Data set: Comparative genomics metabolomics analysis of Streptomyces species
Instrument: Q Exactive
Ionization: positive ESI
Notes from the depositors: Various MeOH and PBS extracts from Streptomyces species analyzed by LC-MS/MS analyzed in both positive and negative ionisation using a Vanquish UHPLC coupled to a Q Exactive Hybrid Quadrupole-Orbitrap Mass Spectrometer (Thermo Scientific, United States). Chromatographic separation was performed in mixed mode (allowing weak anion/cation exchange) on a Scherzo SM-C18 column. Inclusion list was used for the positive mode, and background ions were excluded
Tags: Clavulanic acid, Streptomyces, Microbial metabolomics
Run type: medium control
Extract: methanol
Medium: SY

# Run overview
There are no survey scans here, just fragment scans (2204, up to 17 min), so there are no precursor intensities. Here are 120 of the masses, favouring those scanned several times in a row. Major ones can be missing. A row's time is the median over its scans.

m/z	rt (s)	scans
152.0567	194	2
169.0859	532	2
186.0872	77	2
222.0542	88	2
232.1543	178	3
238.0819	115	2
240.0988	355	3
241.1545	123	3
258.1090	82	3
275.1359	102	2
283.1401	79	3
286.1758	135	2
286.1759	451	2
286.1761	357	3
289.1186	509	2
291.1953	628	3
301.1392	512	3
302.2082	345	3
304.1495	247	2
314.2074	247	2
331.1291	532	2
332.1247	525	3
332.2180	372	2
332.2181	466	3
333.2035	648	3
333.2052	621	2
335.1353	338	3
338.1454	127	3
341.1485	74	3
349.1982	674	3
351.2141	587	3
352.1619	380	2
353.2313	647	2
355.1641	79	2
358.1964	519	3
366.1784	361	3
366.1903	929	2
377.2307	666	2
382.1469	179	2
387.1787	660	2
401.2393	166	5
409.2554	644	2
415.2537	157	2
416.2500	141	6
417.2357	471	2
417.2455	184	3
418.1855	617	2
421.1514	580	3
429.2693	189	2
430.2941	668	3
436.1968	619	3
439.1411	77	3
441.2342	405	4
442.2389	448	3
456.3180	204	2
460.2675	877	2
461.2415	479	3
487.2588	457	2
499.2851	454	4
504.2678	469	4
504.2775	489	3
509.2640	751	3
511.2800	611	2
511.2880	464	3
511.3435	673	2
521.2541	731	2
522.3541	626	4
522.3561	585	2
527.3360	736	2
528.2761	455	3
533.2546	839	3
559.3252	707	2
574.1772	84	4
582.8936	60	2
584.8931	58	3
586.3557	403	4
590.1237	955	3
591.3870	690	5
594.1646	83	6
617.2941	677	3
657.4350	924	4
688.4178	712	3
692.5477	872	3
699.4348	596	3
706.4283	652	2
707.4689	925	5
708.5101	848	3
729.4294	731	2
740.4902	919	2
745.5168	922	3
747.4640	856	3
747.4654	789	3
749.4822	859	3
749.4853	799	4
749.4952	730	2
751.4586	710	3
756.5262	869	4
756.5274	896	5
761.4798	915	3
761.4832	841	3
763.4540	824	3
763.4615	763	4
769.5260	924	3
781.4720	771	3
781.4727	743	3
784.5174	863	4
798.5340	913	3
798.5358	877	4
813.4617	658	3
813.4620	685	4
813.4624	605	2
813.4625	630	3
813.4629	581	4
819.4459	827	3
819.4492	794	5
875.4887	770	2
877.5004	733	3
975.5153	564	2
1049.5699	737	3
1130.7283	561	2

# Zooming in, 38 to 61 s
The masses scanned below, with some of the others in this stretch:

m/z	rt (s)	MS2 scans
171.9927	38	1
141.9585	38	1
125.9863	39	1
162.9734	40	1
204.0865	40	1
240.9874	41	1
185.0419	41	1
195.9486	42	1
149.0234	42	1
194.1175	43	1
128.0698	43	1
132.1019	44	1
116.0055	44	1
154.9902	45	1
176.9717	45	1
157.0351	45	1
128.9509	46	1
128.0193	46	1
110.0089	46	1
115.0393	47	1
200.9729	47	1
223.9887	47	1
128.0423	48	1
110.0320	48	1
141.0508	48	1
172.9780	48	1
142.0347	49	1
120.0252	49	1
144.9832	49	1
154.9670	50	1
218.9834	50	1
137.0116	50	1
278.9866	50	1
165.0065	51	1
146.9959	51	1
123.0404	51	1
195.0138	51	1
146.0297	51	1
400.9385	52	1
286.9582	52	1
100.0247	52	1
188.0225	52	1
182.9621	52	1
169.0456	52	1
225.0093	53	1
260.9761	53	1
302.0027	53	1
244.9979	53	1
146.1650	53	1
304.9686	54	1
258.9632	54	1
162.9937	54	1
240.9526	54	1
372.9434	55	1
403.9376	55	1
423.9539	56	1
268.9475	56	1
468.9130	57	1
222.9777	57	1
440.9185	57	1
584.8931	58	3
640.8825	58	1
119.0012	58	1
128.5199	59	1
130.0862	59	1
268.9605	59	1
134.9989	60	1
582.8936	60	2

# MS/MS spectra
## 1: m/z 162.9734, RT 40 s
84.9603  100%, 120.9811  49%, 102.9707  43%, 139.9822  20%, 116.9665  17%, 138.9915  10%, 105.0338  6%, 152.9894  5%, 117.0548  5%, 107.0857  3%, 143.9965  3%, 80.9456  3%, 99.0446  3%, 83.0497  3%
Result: Reads as calcium adduct ion (CaC3H7O3S+). Estimated probability 0.65.

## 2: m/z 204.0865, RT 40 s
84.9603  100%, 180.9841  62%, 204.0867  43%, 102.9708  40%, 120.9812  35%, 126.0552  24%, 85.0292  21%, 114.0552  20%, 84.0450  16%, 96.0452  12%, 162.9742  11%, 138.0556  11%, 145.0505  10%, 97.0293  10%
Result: The ion is C8H14NO5+. Much of the strong signal is not assigned to this ion.

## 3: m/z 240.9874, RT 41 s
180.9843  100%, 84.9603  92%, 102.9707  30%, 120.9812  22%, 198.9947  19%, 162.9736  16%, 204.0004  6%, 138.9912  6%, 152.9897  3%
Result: Reads as inorganic or metal-containing ion. Estimated probability 0.80.

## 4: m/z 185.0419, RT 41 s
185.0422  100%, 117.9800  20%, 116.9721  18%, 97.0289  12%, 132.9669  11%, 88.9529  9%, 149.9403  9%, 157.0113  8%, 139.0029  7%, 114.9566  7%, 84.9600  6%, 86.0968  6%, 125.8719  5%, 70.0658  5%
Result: Precursor loses C2H4 to 157.0113. Formula: undetermined. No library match.

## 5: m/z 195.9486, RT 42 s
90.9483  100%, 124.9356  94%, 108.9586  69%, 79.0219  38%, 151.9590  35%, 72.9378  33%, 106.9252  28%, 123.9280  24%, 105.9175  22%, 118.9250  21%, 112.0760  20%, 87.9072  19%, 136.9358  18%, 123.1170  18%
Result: Reads as inorganic or metal-containing ion. Estimated probability 0.80.

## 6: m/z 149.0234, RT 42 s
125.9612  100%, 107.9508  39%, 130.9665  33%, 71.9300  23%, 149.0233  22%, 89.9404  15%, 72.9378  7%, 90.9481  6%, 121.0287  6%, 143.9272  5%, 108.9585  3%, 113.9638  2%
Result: Reads as inorganic or metal-containing ion. Estimated probability 0.80.

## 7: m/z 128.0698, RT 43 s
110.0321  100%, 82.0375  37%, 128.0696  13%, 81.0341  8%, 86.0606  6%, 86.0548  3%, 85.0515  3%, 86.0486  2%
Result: Small ions: 86.0606 C4H8NO+, 81.0341 C5H5O+. Formula: undetermined. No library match.

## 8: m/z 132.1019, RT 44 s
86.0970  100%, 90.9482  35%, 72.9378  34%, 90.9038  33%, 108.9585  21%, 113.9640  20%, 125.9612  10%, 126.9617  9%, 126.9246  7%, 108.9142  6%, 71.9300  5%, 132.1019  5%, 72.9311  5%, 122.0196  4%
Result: Tentatively Leucine, CC(C)CC(N)C(=O)O or a related isomer (C6H13NO2, [M+H]+). Much of the strong signal is not assigned to this ion.

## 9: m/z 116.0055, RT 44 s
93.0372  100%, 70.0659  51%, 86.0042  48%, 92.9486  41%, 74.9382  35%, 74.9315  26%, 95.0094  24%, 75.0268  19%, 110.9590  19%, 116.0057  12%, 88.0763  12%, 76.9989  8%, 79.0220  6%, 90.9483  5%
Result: Formula: undetermined. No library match.

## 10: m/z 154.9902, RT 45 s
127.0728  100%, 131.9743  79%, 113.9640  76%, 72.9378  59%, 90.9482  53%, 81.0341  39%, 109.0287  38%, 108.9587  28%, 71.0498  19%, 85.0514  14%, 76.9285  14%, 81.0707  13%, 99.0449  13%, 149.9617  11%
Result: Reads as inorganic or metal-containing ion. This scan alone may not settle the call. Estimated probability 0.78.

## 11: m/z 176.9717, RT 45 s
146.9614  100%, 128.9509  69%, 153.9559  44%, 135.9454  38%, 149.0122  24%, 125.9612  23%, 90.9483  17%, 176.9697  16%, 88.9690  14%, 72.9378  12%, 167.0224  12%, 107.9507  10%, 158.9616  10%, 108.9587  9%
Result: Reads as inorganic or metal-containing ion. Estimated probability 0.80.

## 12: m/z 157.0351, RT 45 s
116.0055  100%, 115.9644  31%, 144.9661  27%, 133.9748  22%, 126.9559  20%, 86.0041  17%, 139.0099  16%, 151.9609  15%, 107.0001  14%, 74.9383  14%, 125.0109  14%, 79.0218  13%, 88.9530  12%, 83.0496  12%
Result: Best ion formula, uncertain: C4H13O2S2+. The call may need more than this one scan. Much of the strong signal is not assigned to this ion.

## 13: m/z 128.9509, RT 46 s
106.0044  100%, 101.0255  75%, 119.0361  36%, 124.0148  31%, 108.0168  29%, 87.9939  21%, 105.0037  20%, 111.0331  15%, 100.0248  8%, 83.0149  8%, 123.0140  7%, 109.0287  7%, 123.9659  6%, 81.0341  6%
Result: Formula: undetermined. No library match.

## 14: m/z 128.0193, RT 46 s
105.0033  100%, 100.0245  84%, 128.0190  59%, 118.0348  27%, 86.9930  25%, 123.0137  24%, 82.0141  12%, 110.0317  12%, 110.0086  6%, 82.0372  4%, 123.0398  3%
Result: Reads as magnesium adduct ion (MgC3H6NO3+). Estimated probability 0.73.

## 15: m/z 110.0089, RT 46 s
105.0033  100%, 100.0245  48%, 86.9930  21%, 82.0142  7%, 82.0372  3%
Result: Reads as magnesium adduct ion (MgC3H4NO2+). Estimated probability 0.96.

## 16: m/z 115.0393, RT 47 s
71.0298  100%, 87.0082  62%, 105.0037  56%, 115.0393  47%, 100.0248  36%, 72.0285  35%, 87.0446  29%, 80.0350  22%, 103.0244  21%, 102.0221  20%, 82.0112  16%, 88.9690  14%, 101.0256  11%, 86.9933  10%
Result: Best ion formula, uncertain: C5H7O3+. Much of the strong signal is not assigned to this ion.

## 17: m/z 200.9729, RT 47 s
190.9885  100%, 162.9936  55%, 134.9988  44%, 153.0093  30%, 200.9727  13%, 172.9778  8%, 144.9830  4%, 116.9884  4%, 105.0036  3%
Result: Reads as calcium adduct ion (CaC8H3NO3+). Estimated probability 0.88.

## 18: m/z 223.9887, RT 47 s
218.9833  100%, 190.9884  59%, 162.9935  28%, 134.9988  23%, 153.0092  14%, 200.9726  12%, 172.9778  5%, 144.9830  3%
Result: Reads as metal adduct ion. Estimated probability 0.58.

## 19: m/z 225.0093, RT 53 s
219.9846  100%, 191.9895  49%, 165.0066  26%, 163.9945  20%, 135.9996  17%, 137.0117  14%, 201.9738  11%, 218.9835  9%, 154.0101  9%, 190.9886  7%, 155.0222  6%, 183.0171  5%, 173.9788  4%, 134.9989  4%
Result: Best ion formula, uncertain: C7H10KN2O2S+. The call may need more than this one scan. Much of the strong signal is not assigned to this ion.

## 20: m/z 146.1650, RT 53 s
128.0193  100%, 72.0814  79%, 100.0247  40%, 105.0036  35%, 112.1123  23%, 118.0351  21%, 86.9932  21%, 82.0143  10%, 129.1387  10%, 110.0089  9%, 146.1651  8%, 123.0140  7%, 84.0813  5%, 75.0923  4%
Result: The ion is C7H20N3+. Much of the strong signal is not assigned to this ion.

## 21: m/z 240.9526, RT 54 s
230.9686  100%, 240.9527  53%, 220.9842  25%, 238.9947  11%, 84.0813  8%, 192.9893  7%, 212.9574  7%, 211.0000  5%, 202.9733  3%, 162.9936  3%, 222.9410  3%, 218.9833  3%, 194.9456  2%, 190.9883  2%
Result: Reads as inorganic or metal-containing ion. Estimated probability 0.80.

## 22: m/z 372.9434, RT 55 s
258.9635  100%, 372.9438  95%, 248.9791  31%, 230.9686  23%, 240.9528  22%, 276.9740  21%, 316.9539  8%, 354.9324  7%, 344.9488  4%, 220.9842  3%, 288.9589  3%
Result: Reads as inorganic or metal-containing ion. Estimated probability 0.80.

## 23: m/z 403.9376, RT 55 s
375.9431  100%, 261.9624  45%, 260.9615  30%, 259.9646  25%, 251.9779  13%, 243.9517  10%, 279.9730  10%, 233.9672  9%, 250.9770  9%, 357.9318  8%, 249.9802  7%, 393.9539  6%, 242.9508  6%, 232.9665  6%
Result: Reads as inorganic or metal-containing ion. Estimated probability 0.80.

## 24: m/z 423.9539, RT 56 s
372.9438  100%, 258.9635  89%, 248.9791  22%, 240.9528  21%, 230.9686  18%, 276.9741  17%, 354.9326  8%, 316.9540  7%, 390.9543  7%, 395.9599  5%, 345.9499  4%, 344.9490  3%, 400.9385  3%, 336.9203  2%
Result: Reads as inorganic or metal-containing ion. Estimated probability 0.80.

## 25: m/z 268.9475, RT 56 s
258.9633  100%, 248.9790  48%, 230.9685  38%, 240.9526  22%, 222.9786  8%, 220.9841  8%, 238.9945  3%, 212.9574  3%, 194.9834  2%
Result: Reads as inorganic or metal-containing ion. Estimated probability 0.80.

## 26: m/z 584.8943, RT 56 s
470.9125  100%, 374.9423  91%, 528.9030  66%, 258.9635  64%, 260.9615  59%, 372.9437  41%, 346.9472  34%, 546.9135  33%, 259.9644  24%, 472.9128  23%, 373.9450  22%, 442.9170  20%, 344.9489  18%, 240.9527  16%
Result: Reads as inorganic or metal-containing ion. Estimated probability 0.80.

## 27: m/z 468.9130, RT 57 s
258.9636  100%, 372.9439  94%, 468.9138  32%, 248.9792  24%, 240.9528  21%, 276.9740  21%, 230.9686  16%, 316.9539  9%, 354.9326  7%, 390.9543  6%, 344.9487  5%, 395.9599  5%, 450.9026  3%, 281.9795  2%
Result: Reads as inorganic or metal-containing ion. Estimated probability 0.80.

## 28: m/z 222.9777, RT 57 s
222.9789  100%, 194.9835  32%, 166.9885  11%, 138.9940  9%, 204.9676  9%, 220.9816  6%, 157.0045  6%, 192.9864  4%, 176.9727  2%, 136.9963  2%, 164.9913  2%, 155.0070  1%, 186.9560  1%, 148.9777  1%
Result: Precursor loses H2O to 204.9676, CO to 194.9835. Tentative formulas, best first: C5H5Cl2N4O2+ 0.09. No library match.

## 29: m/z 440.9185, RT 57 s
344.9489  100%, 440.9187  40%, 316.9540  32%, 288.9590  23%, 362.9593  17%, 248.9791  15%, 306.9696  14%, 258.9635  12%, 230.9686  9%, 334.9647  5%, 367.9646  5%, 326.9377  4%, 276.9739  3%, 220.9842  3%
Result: Reads as inorganic or metal-containing ion. Estimated probability 0.80.

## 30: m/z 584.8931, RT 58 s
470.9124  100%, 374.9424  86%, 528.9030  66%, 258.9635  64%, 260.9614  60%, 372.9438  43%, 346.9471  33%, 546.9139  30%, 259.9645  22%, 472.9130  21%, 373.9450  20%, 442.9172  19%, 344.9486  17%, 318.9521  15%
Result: Reads as inorganic or metal-containing ion. Estimated probability 0.80.

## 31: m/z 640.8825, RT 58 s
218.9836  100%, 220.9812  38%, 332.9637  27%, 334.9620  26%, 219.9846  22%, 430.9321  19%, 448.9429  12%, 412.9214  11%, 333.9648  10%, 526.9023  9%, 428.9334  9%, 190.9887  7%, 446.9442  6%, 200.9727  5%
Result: Reads as inorganic or metal-containing ion. Estimated probability 0.80.

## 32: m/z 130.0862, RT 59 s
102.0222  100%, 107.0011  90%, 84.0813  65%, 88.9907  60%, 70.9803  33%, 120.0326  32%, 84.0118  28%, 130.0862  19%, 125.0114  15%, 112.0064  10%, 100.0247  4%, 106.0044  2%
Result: Likely formula C6H11NO2 ([M+H]+, ion C6H12NO2+). Much of the strong signal is not assigned to this ion.

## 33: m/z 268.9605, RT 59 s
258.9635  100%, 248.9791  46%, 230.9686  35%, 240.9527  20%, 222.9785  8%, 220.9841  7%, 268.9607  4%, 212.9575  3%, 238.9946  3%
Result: Reads as inorganic or metal-containing ion. Estimated probability 0.80.

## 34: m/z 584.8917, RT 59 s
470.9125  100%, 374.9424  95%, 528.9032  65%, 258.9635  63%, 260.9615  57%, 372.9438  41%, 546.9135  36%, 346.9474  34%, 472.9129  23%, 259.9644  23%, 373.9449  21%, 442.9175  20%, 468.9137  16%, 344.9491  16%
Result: Reads as inorganic or metal-containing ion. Estimated probability 0.80.

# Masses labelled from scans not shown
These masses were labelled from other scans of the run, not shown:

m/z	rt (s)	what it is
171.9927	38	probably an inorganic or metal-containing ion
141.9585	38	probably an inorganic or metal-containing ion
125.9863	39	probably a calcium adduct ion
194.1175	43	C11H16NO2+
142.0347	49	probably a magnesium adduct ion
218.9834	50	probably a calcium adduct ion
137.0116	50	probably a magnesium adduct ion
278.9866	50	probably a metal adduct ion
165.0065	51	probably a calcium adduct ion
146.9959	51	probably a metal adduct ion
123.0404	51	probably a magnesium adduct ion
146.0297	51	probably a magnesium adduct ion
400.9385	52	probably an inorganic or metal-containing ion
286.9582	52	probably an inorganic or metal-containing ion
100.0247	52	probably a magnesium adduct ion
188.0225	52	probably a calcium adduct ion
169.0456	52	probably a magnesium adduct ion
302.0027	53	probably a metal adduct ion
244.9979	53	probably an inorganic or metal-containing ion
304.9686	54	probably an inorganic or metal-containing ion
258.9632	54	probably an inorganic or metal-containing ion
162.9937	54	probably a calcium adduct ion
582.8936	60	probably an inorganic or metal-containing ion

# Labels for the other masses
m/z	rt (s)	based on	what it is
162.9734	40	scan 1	probably a calcium adduct ion
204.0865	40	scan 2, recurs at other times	probably C8H14NO5+ (the spectrum may be mixed) (perhaps background, or a peak's tail)
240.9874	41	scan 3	probably an inorganic or metal-containing ion
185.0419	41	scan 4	unassigned
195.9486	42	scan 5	probably an inorganic or metal-containing ion
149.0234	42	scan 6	probably an inorganic or metal-containing ion
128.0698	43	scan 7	unassigned
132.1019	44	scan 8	tentatively Leucine or an isomer, C6H13NO2 [M+H]+ (the spectrum may be mixed)
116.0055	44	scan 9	unassigned
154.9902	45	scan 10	probably an inorganic or metal-containing ion
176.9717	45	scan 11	probably an inorganic or metal-containing ion
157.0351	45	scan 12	tentatively C4H13O2S2+ (the spectrum may be mixed)
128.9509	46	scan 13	unassigned
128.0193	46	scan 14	probably a magnesium adduct ion
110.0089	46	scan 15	probably a magnesium adduct ion
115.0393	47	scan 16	tentatively C5H7O3+ (the spectrum may be mixed)
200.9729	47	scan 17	probably a calcium adduct ion
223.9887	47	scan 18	probably a metal adduct ion
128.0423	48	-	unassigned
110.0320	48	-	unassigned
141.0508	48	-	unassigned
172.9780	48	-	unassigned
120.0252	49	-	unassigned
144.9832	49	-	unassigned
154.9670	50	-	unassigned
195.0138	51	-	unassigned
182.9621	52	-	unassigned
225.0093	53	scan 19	tentatively C7H10KN2O2S+ (the spectrum may be mixed)
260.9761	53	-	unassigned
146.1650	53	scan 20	probably C7H20N3+ (the spectrum may be mixed)
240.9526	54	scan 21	probably an inorganic or metal-containing ion
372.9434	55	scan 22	probably an inorganic or metal-containing ion
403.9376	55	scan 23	probably an inorganic or metal-containing ion
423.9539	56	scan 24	probably an inorganic or metal-containing ion
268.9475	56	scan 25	probably an inorganic or metal-containing ion
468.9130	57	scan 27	probably an inorganic or metal-containing ion
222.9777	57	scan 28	unassigned
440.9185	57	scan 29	probably an inorganic or metal-containing ion
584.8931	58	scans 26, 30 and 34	probably an inorganic or metal-containing ion
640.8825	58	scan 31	probably an inorganic or metal-containing ion
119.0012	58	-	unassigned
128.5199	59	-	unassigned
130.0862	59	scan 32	probably C6H11NO2 [M+H]+ (the spectrum may be mixed)
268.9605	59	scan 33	probably an inorganic or metal-containing ion
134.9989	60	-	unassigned